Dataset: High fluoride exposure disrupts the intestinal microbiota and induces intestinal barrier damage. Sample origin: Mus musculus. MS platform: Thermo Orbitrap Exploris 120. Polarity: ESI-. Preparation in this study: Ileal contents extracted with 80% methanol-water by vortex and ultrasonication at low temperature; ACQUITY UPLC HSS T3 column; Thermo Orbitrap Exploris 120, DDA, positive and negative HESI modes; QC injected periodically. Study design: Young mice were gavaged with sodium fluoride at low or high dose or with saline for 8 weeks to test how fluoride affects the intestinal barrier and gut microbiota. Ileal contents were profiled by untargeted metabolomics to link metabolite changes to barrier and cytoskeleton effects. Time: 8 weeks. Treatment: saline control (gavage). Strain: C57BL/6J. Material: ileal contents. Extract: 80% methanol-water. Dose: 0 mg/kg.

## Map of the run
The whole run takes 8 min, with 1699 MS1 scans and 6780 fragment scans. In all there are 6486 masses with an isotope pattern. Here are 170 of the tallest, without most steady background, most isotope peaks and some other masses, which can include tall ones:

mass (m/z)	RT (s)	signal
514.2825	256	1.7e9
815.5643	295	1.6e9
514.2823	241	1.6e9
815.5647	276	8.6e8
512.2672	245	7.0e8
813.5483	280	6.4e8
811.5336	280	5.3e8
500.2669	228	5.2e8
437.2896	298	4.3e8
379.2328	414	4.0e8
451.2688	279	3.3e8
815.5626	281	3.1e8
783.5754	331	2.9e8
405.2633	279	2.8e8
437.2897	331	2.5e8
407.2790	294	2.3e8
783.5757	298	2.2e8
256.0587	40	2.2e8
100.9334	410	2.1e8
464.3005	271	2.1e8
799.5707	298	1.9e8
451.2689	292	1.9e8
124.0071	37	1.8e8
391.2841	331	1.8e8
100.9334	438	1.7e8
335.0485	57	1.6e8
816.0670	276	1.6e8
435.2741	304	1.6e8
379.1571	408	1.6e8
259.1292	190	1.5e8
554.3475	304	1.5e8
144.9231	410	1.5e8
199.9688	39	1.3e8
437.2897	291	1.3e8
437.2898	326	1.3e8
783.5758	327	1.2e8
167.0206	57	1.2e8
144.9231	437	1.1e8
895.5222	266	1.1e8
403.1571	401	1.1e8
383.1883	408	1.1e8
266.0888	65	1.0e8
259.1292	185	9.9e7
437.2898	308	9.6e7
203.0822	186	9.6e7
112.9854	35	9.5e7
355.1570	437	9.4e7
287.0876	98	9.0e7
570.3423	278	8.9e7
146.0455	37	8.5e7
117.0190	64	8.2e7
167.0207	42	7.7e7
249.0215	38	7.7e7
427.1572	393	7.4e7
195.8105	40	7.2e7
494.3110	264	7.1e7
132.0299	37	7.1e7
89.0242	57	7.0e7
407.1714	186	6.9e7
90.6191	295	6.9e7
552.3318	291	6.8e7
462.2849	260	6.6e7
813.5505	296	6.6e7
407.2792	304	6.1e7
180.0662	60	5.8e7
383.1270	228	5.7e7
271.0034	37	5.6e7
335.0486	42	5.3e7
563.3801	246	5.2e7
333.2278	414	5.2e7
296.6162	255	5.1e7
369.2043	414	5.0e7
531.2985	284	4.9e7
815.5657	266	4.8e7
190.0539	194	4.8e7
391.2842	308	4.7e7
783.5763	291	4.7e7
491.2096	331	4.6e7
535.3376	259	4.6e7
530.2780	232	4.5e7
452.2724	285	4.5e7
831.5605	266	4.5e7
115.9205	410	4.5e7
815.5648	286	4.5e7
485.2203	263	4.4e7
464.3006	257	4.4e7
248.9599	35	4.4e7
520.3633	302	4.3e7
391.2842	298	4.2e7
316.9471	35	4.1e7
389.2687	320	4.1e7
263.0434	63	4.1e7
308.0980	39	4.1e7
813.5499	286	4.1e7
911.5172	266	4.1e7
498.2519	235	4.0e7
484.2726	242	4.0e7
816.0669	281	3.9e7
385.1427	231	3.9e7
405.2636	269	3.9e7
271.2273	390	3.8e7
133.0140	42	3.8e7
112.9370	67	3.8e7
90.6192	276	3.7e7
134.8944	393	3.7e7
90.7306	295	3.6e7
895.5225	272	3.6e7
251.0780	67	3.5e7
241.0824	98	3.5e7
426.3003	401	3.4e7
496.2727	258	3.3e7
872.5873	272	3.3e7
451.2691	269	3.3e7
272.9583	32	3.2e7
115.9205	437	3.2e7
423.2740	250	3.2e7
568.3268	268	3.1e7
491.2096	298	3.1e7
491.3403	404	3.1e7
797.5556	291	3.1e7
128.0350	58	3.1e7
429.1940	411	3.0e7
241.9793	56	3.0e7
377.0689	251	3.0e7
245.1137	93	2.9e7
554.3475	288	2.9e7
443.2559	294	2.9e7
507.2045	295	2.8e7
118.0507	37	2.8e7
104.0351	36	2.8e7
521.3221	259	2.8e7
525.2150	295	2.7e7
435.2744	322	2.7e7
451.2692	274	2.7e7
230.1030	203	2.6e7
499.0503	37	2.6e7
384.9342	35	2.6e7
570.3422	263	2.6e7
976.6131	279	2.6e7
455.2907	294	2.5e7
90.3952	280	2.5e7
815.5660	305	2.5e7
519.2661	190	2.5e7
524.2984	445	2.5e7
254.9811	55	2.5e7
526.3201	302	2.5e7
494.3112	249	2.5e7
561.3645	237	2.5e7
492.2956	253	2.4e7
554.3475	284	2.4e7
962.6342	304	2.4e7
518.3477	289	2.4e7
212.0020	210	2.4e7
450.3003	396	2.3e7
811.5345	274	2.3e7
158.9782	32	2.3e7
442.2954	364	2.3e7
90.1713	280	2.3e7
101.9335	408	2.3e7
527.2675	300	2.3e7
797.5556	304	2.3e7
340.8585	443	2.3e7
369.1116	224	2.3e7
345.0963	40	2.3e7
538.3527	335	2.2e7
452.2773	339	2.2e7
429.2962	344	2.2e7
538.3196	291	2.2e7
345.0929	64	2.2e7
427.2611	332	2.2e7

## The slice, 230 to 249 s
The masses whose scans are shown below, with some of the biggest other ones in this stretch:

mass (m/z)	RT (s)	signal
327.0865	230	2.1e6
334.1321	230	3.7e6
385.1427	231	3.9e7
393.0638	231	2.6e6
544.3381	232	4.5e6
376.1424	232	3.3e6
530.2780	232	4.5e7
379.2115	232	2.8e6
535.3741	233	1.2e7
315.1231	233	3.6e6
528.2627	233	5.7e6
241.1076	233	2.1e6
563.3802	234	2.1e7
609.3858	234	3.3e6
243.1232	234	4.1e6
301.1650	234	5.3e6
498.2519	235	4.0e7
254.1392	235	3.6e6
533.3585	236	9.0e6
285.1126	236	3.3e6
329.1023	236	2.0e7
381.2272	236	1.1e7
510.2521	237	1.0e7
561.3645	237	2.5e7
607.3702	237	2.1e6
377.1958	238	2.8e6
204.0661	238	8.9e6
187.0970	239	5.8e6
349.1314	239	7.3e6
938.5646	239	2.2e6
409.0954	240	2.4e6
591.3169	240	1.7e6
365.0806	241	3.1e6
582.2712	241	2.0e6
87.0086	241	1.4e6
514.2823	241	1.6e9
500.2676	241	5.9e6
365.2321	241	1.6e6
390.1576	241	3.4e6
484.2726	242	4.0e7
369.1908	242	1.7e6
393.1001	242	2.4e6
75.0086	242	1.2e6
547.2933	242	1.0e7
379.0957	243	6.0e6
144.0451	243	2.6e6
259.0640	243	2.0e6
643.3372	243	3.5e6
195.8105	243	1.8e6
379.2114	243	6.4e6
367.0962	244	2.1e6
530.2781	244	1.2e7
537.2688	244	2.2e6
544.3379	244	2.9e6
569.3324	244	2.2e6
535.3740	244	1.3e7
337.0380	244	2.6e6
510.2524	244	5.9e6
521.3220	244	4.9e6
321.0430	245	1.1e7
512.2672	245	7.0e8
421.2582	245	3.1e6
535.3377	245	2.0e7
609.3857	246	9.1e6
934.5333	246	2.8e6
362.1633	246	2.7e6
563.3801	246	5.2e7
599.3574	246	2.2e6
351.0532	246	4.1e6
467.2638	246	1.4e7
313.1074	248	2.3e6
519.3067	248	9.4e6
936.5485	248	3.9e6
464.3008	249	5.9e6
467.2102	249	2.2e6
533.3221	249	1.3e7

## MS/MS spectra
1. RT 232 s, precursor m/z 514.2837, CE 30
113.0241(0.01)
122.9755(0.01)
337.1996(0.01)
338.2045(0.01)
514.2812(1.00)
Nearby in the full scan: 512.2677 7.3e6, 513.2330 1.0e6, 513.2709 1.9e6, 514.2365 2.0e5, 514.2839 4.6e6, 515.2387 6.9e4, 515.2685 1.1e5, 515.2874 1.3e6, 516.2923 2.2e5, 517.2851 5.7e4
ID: Ion formula probably C26H44NO7S-. Confidence 0.54.
Fragment ions: 113.0241 C5H5O3-; 122.9755 C2H3O4S-; 337.1996 C23H29S-; 514.2812 C26H44NO7S- (precursor)
Candidates for C26H45NO7S [M-H]-, with the chance of each: Taurocholic acid, CC(CCC(=O)NCCS(=O)(=O)O)C1CCC2C3C(O)CC4CC(O)CCC4(C)C3CC(O)C12C, p=0.11; something else, p=0.89

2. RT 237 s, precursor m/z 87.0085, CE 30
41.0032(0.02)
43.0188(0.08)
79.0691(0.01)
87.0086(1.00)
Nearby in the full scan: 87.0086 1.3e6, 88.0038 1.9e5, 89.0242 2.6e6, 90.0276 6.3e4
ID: Ion formula C3H3O3-; adduct and structure open. Confidence 1.00.
Fragment ions: 41.0032 C2HO-; 43.0188 C2H3O-; 87.0086 C3H3O3- (precursor)

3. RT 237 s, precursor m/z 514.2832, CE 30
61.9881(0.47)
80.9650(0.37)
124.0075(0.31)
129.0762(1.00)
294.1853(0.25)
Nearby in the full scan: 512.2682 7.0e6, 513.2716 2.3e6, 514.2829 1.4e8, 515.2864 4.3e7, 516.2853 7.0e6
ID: Ion formula probably C26H44NO7S-.

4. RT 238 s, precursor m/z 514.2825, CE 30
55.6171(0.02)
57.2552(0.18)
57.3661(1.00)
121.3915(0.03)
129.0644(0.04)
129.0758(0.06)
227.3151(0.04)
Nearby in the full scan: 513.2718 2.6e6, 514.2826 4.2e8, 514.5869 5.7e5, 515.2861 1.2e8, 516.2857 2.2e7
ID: Ion formula probably C26H44NO7S-. A better scan would help confirm this. Much of the strong signal is not assigned to this ion.

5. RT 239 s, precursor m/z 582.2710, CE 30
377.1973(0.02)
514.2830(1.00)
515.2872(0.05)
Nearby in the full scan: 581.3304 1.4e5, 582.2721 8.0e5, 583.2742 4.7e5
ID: Tentatively Taurocholic acid, CC(CCC(=O)NCCS(=O)(=O)O)C1CCC2C3C(O)CC4CC(O)CCC4(C)C3CC(O)C12C or a related isomer (C26H45NO7S, [M-H+HCOONa]-). Another ion of the same compound would help confirm this. Confidence 0.59.
Fragment ions: 514.2830 C26H44NO7S-

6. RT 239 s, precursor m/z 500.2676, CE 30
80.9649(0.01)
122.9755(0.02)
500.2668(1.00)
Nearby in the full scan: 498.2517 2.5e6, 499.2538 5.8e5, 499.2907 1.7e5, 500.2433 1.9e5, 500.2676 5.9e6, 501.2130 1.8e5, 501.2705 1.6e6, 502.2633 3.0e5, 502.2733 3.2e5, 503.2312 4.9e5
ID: Ion formula probably C25H42NO7S-. Confidence 0.69.
Fragment ions: 80.9649 HO3S-; 122.9755 C2H3O4S-; 500.2668 C25H42NO7S- (precursor)

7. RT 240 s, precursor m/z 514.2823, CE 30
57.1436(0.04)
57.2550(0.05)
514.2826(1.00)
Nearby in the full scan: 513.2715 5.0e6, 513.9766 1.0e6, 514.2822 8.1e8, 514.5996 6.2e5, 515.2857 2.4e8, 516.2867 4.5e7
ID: Elutes with scan 5, and the two masses fit one molecule, C26H45NO7S, as [M-H+HCOONa]- there and [M-H]- here. The ion is then C26H44NO7S-.

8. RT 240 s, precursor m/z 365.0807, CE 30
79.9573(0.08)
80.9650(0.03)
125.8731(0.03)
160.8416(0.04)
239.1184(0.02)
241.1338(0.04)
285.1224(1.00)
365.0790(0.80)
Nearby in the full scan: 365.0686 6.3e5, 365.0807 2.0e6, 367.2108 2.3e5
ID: C16H17N2O6S-; most likely C16H18N2O6S as [M-H]-. No structure assigned.

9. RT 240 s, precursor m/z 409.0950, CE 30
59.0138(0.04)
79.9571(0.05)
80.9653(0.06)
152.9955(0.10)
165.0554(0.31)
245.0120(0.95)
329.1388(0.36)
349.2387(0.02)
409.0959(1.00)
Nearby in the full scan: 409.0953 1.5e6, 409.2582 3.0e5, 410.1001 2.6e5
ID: C19H21O8S-; most likely C19H22O8S as [M-H]-. No structure assigned. Confidence 0.99.
Fragment ions: 59.0138 C2H3O2-; 80.9653 HO3S-; 165.0554 C9H9O3-; 245.0120 C9H9O6S-; 329.1388 C19H21O5-; 409.0959 C19H21O8S- (precursor)

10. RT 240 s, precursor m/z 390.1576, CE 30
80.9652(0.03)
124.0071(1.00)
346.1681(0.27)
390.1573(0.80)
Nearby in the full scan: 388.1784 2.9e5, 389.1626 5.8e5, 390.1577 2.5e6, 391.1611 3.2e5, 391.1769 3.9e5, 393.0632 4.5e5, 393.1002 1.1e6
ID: Precursor loses CO2 to 346.1681. Candidate ion formulas, none certain: C17H28NO7S- 0.68; C19H25N3O4P- 0.32. Top candidate: [M-H]- of C17H29NO7S. Assuming C17H28NO7S-: fragments: 346.1681 C16H28NO5S-, 124.0071 C2H6NO3S-. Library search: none.

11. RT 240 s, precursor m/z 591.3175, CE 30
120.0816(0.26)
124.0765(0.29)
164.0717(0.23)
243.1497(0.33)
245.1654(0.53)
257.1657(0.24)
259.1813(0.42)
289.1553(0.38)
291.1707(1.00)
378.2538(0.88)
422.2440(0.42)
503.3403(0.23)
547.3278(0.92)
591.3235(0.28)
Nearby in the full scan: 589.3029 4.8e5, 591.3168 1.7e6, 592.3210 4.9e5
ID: C33H43N4O6-; most likely C33H44N4O6 as [M-H]-. No structure assigned. Confidence 0.98. Likely class: Tetrapyrroles and derivatives.
Fragment ions: 120.0816 C8H10N-; 124.0765 C7H10NO-; 164.0717 C9H10NO2-; 243.1497 C15H19N2O-; 245.1654 C15H21N2O-; 257.1657 C16H21N2O-; 259.1813 C16H23N2O-; 289.1553 C16H21N2O3-; 291.1707 C16H23N2O3-; 378.2538 C24H32N3O-; 422.2440 C25H32N3O3-; 547.3278 C32H43N4O4-; 591.3235 C33H43N4O6- (precursor)

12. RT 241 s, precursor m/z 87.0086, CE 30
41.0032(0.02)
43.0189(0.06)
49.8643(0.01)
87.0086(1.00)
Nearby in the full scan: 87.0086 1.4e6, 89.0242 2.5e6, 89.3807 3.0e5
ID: Ion formula C3H3O3-; adduct and structure open. Confidence 1.00.
Fragment ions: 41.0032 C2HO-; 43.0189 C2H3O-; 87.0086 C3H3O3- (precursor)

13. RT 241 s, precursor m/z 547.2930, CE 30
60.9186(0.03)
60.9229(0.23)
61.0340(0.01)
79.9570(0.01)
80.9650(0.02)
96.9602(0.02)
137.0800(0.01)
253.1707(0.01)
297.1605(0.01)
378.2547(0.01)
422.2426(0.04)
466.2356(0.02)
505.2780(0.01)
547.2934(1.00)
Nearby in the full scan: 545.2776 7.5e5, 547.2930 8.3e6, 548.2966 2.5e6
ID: Ion formula probably C27H49O7P2-. A better scan would help confirm this.

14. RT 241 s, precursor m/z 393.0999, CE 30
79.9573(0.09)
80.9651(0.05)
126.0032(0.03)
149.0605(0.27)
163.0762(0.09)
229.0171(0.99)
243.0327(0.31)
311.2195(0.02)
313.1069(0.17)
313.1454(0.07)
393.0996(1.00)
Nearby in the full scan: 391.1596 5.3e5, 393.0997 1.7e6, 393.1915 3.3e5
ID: Ion formula C19H21O7S-; adduct and structure open. Confidence 0.97.
Fragment ions: 80.9651 HO3S-; 149.0605 C9H9O2-; 163.0762 C10H11O2-; 229.0171 C9H9O5S-; 243.0327 C10H11O5S-; 313.1069 C18H17O5-; 393.0996 C19H21O7S- (precursor)

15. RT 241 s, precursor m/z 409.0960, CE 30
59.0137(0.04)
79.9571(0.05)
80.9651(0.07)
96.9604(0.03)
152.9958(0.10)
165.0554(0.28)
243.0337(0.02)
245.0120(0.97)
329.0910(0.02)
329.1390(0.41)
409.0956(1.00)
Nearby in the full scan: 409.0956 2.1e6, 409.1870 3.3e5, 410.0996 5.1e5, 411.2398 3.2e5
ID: C19H21O8S-; most likely C19H22O8S as [M-H]-. No structure assigned. Confidence 0.99.
Fragment ions: 80.9651 HO3S-; 165.0554 C9H9O3-; 245.0120 C9H9O6S-; 329.1390 C19H21O5-; 409.0956 C19H21O8S- (precursor)

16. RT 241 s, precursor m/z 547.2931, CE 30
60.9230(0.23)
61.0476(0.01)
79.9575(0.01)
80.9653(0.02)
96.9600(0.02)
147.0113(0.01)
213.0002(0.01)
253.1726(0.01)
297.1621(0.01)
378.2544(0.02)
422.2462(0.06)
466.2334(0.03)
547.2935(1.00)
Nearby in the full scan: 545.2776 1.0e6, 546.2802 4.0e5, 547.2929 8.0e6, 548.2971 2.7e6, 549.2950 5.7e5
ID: Ion formula probably C27H49O7P2-. A better scan would help confirm this.

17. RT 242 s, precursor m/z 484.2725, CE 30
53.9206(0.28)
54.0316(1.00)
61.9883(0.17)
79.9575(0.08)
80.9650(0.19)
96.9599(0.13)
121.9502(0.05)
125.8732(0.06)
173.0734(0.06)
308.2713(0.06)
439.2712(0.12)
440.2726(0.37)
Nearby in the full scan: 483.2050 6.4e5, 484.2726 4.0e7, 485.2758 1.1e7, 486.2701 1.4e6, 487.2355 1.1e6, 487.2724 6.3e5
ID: Ion formula probably C25H42NO6S-. Another ion of the same compound would help confirm this.

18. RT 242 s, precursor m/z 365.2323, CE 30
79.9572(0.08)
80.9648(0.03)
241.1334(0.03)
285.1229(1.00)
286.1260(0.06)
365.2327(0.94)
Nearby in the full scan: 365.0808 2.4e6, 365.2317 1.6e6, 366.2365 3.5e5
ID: Ion formula probably C21H33O5-. Another ion of the same compound would help confirm this. The spectrum may be mixed.

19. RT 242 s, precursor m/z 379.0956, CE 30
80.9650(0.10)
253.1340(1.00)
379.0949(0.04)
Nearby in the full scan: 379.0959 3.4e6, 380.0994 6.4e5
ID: Candidate ion formulas, none certain: C17H19N2O6S- 0.38. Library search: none.

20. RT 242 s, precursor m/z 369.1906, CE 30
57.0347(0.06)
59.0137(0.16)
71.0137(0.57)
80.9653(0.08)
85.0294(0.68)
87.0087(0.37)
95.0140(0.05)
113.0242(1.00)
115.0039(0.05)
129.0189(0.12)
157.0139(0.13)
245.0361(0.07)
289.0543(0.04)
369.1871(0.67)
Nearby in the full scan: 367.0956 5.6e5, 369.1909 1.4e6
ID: Candidate ion formulas, none certain: C19H29O7- 0.82. Top candidate: [M-H]- of C19H30O7. Assuming C19H29O7-: peaks explained: 157.0139 C6H5O5-, 129.0189 C5H5O4-, 115.0039 C4H3O4-, 113.0242 C5H5O3-, 95.0140 C5H3O2-, 87.0087 C3H3O3-, 85.0294 C4H5O2-, 71.0137 C3H3O2-, 59.0137 C2H3O2-, 57.0347 C3H5O-. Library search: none.

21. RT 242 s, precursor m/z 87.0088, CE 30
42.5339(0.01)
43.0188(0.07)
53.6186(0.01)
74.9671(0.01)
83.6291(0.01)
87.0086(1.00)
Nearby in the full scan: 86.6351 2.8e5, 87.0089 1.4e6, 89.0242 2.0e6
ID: Ion formula C3H3O3-; adduct and structure open. A better scan would help confirm this. Confidence 0.98.
Fragment ions: 43.0188 C2H3O-; 87.0086 C3H3O3- (precursor)

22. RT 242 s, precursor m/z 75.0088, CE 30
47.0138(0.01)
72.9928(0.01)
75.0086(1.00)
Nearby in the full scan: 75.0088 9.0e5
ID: Ion formula C2H3O3-; adduct and structure open. A better scan would help confirm this.

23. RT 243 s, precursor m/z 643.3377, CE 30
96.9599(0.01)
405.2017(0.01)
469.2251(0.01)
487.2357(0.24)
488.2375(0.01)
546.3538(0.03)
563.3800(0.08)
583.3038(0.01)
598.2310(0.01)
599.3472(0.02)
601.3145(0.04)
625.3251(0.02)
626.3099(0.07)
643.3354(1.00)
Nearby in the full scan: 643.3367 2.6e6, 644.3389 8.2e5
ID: Precursor loses NH3 to 626.3099, SO3 to 563.3800. Candidate ion formulas, none certain: C30H51N4O9S- 0.49. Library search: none.

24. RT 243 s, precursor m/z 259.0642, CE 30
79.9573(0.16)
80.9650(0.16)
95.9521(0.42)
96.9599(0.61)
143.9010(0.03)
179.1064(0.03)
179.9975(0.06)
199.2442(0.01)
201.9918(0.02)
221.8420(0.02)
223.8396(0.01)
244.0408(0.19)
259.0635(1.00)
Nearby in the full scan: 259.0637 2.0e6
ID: C11H15O5S-; most likely C11H16O5S as [M-H]-. No structure assigned. Confidence 1.00.
Fragment ions: 80.9650 HO3S-; 96.9599 HO4S-; 179.1064 C11H15O2-; 244.0408 C10H12O5S-•; 259.0635 C11H15O5S- (precursor)

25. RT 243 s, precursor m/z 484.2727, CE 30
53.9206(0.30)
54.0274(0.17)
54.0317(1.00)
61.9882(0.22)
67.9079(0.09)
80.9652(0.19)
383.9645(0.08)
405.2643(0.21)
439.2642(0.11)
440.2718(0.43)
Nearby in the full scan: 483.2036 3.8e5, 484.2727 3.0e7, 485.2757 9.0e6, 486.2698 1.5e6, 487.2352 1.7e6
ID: Ion formula probably C25H42NO6S-. Another ion of the same compound would help confirm this.

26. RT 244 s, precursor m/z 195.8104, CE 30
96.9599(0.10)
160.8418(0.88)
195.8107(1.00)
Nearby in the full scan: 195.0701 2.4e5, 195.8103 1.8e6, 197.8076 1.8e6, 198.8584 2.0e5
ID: Likely inorganic or metal-containing ion. A better scan would help confirm this. Confidence 0.78.

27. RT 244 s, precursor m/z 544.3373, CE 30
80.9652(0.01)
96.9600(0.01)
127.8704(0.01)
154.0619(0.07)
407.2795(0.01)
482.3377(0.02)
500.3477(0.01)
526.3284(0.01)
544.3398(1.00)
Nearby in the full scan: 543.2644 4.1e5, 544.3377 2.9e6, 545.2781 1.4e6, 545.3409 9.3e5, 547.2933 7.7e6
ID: Likely His-CA, CC(CCC(=O)NC(Cc1cnc[nH]1)C(=O)O)C1CCC2C3C(O)CC4CC(O)CCC4(C)C3CC(O)C12C or a close isomer (C30H47N3O6, [M-H]-). Confidence 0.82. Likely class: Steroids and steroid derivatives.
Fragment ions: 154.0619 C6H8N3O2-; 407.2795 C24H39O5-; 482.3377 C29H44N3O3-; 500.3477 C29H46N3O4-; 526.3284 C30H44N3O5-; 544.3398 C30H46N3O6- (precursor)
Candidates for C30H47N3O6 [M-H]-, with the chance of each: His-CA, CC(CCC(=O)NC(Cc1cnc[nH]1)C(=O)O)C1CCC2C3C(O)CC4CC(O)CCC4(C)C3CC(O)C12C, p=0.10; CC(CCC(=O)c1ncc(CC(N)C(=O)O)[nH]1)C1CCC2C3C(O)CC4CC(O)CCC4(C)C3CC(O)C12C, p=0.03; something else, p=0.87

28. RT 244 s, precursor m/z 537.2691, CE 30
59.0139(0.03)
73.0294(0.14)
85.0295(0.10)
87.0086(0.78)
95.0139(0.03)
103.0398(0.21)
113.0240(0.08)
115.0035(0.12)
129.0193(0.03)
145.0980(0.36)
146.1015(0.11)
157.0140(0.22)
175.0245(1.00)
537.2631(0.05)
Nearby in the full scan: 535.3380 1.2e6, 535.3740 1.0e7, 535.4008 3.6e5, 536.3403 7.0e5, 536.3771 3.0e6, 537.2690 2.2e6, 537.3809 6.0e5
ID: No confident formula. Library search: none.

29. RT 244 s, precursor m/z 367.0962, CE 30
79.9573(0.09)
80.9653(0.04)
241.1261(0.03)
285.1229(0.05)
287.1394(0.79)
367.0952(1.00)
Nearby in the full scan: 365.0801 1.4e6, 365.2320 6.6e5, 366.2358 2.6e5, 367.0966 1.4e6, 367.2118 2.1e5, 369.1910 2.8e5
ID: C16H19N2O6S-; most likely C16H20N2O6S as [M-H]-. No structure assigned. Confidence 0.79.
Fragment ions: 80.9653 HO3S-; 285.1229 C16H17N2O3-; 287.1394 C16H19N2O3-; 367.0952 C16H19N2O6S- (precursor)

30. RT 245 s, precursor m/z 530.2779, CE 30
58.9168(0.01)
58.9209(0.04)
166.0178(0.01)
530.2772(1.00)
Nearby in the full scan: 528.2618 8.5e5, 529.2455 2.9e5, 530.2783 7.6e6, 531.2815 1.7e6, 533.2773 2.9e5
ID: Ion formula probably C26H44NO8S-. A better scan would help confirm this.

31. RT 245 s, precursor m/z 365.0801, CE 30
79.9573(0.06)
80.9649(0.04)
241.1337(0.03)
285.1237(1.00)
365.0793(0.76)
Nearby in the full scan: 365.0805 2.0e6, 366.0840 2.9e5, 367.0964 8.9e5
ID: C16H17N2O6S-; most likely C16H18N2O6S as [M-H]-. No structure assigned. Confidence 0.96.
Fragment ions: 80.9649 HO3S-; 285.1237 C16H17N2O3-; 365.0793 C16H17N2O6S- (precursor)

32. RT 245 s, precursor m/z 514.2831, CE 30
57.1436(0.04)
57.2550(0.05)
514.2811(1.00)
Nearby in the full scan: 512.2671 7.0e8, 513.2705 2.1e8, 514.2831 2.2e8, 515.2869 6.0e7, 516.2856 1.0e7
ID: Elutes with scan 5, and the two masses fit one molecule, C26H45NO7S, as [M-H+HCOONa]- there and [M-H]- here. So this ion is probably C26H44NO7S-.

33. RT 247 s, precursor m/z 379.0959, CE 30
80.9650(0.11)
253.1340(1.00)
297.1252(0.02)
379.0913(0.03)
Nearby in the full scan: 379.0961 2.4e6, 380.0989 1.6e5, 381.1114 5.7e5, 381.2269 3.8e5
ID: Candidate ion formulas, none certain: C17H19N2O6S- 0.44. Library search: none.

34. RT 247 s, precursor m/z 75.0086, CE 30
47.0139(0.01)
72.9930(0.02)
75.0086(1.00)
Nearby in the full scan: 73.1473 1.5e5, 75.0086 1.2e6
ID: Ion formula C2H3O3-; adduct and structure open. A better scan would help confirm this.

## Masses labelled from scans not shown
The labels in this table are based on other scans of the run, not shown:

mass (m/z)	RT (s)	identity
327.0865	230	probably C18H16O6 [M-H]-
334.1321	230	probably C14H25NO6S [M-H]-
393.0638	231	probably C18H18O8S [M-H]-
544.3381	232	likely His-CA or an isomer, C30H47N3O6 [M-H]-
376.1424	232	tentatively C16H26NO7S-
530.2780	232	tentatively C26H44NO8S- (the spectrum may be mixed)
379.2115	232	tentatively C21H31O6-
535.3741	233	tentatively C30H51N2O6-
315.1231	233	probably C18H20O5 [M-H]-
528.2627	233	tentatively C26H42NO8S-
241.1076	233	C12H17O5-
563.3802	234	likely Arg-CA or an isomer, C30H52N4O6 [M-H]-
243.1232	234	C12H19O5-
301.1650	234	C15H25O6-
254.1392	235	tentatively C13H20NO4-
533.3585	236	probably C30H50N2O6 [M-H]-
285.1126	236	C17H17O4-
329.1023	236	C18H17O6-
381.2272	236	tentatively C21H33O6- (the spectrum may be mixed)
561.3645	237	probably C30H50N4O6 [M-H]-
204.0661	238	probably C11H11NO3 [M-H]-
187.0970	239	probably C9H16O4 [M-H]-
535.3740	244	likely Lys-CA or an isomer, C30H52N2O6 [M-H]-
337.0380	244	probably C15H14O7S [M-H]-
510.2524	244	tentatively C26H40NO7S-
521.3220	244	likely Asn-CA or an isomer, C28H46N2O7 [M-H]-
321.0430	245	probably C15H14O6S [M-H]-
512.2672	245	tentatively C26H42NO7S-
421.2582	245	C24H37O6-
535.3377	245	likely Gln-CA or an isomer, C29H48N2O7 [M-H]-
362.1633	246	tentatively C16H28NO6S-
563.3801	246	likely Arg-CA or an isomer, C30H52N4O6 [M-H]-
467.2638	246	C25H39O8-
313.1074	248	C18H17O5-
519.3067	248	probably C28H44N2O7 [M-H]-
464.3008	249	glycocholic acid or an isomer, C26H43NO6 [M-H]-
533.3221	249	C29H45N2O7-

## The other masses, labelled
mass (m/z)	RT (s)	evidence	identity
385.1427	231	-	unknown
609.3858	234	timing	probably [M+HCOO]- of the molecule that gives 563.3802 (likely Arg-CA or an isomer)
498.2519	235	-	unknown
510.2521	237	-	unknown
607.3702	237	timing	probably [M+HCOO]- of the molecule that gives 561.3645 (C30H50N4O6)
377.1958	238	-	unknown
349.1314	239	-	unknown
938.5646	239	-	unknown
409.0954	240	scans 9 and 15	probably C19H22O8S [M-H]-
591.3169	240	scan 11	probably C33H44N4O6 [M-H]-
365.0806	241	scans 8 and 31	probably C16H18N2O6S [M-H]-
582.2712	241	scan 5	tentatively Taurocholic acid or an isomer, C26H45NO7S [M-H+HCOONa]-
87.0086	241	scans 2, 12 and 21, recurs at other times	C3H3O3- (perhaps background, or a peak's tail)
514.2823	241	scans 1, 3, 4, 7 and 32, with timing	probably [M-H]- of the molecule that gives 582.2712 (tentatively Taurocholic acid or an isomer)
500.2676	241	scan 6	tentatively C25H42NO7S-
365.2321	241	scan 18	tentatively C21H33O5- (the spectrum may be mixed)
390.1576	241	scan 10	unknown
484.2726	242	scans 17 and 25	tentatively C25H42NO6S-
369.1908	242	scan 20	unknown
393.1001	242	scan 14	C19H21O7S-
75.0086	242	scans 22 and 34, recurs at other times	probably C2H3O3- (perhaps background, or a peak's tail)
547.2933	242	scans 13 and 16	tentatively C27H49O7P2-
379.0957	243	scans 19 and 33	unknown
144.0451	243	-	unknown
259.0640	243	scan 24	probably C11H16O5S [M-H]-
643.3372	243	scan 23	unknown
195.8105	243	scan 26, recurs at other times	probably an inorganic or metal-containing ion (perhaps background, or a peak's tail)
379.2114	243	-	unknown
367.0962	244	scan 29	probably C16H20N2O6S [M-H]-
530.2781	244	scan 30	tentatively C26H44NO8S-
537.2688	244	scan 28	unknown
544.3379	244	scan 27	likely His-CA or an isomer, C30H47N3O6 [M-H]-
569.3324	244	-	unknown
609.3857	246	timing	probably [M+HCOO]- of the molecule that gives 563.3801 (likely Arg-CA or an isomer)
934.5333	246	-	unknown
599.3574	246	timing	probably [M+Cl]- of the molecule that gives 563.3801 (likely Arg-CA or an isomer)
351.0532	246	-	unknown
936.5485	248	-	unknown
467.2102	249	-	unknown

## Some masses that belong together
- At 234 s, 2 masses probably come from one molecule, likely Arg-CA or an isomer (C30H52N4O6): 563.3802 [M-H]- and 609.3858 [M+HCOO]-.
- At 237 s, 2 masses probably come from one molecule, C30H50N4O6: 561.3645 [M-H]- and 607.3702 [M+HCOO]-.
- At 241 s, 2 masses probably come from one molecule, tentatively Taurocholic acid or an isomer (C26H45NO7S): 582.2712 [M-H+HCOONa]- and 514.2823 [M-H]-.
- At 246 s, 3 masses probably come from one molecule, likely Arg-CA or an isomer (C30H52N4O6): 563.3801 [M-H]-, 609.3857 [M+HCOO]- and 599.3574 [M+Cl]-.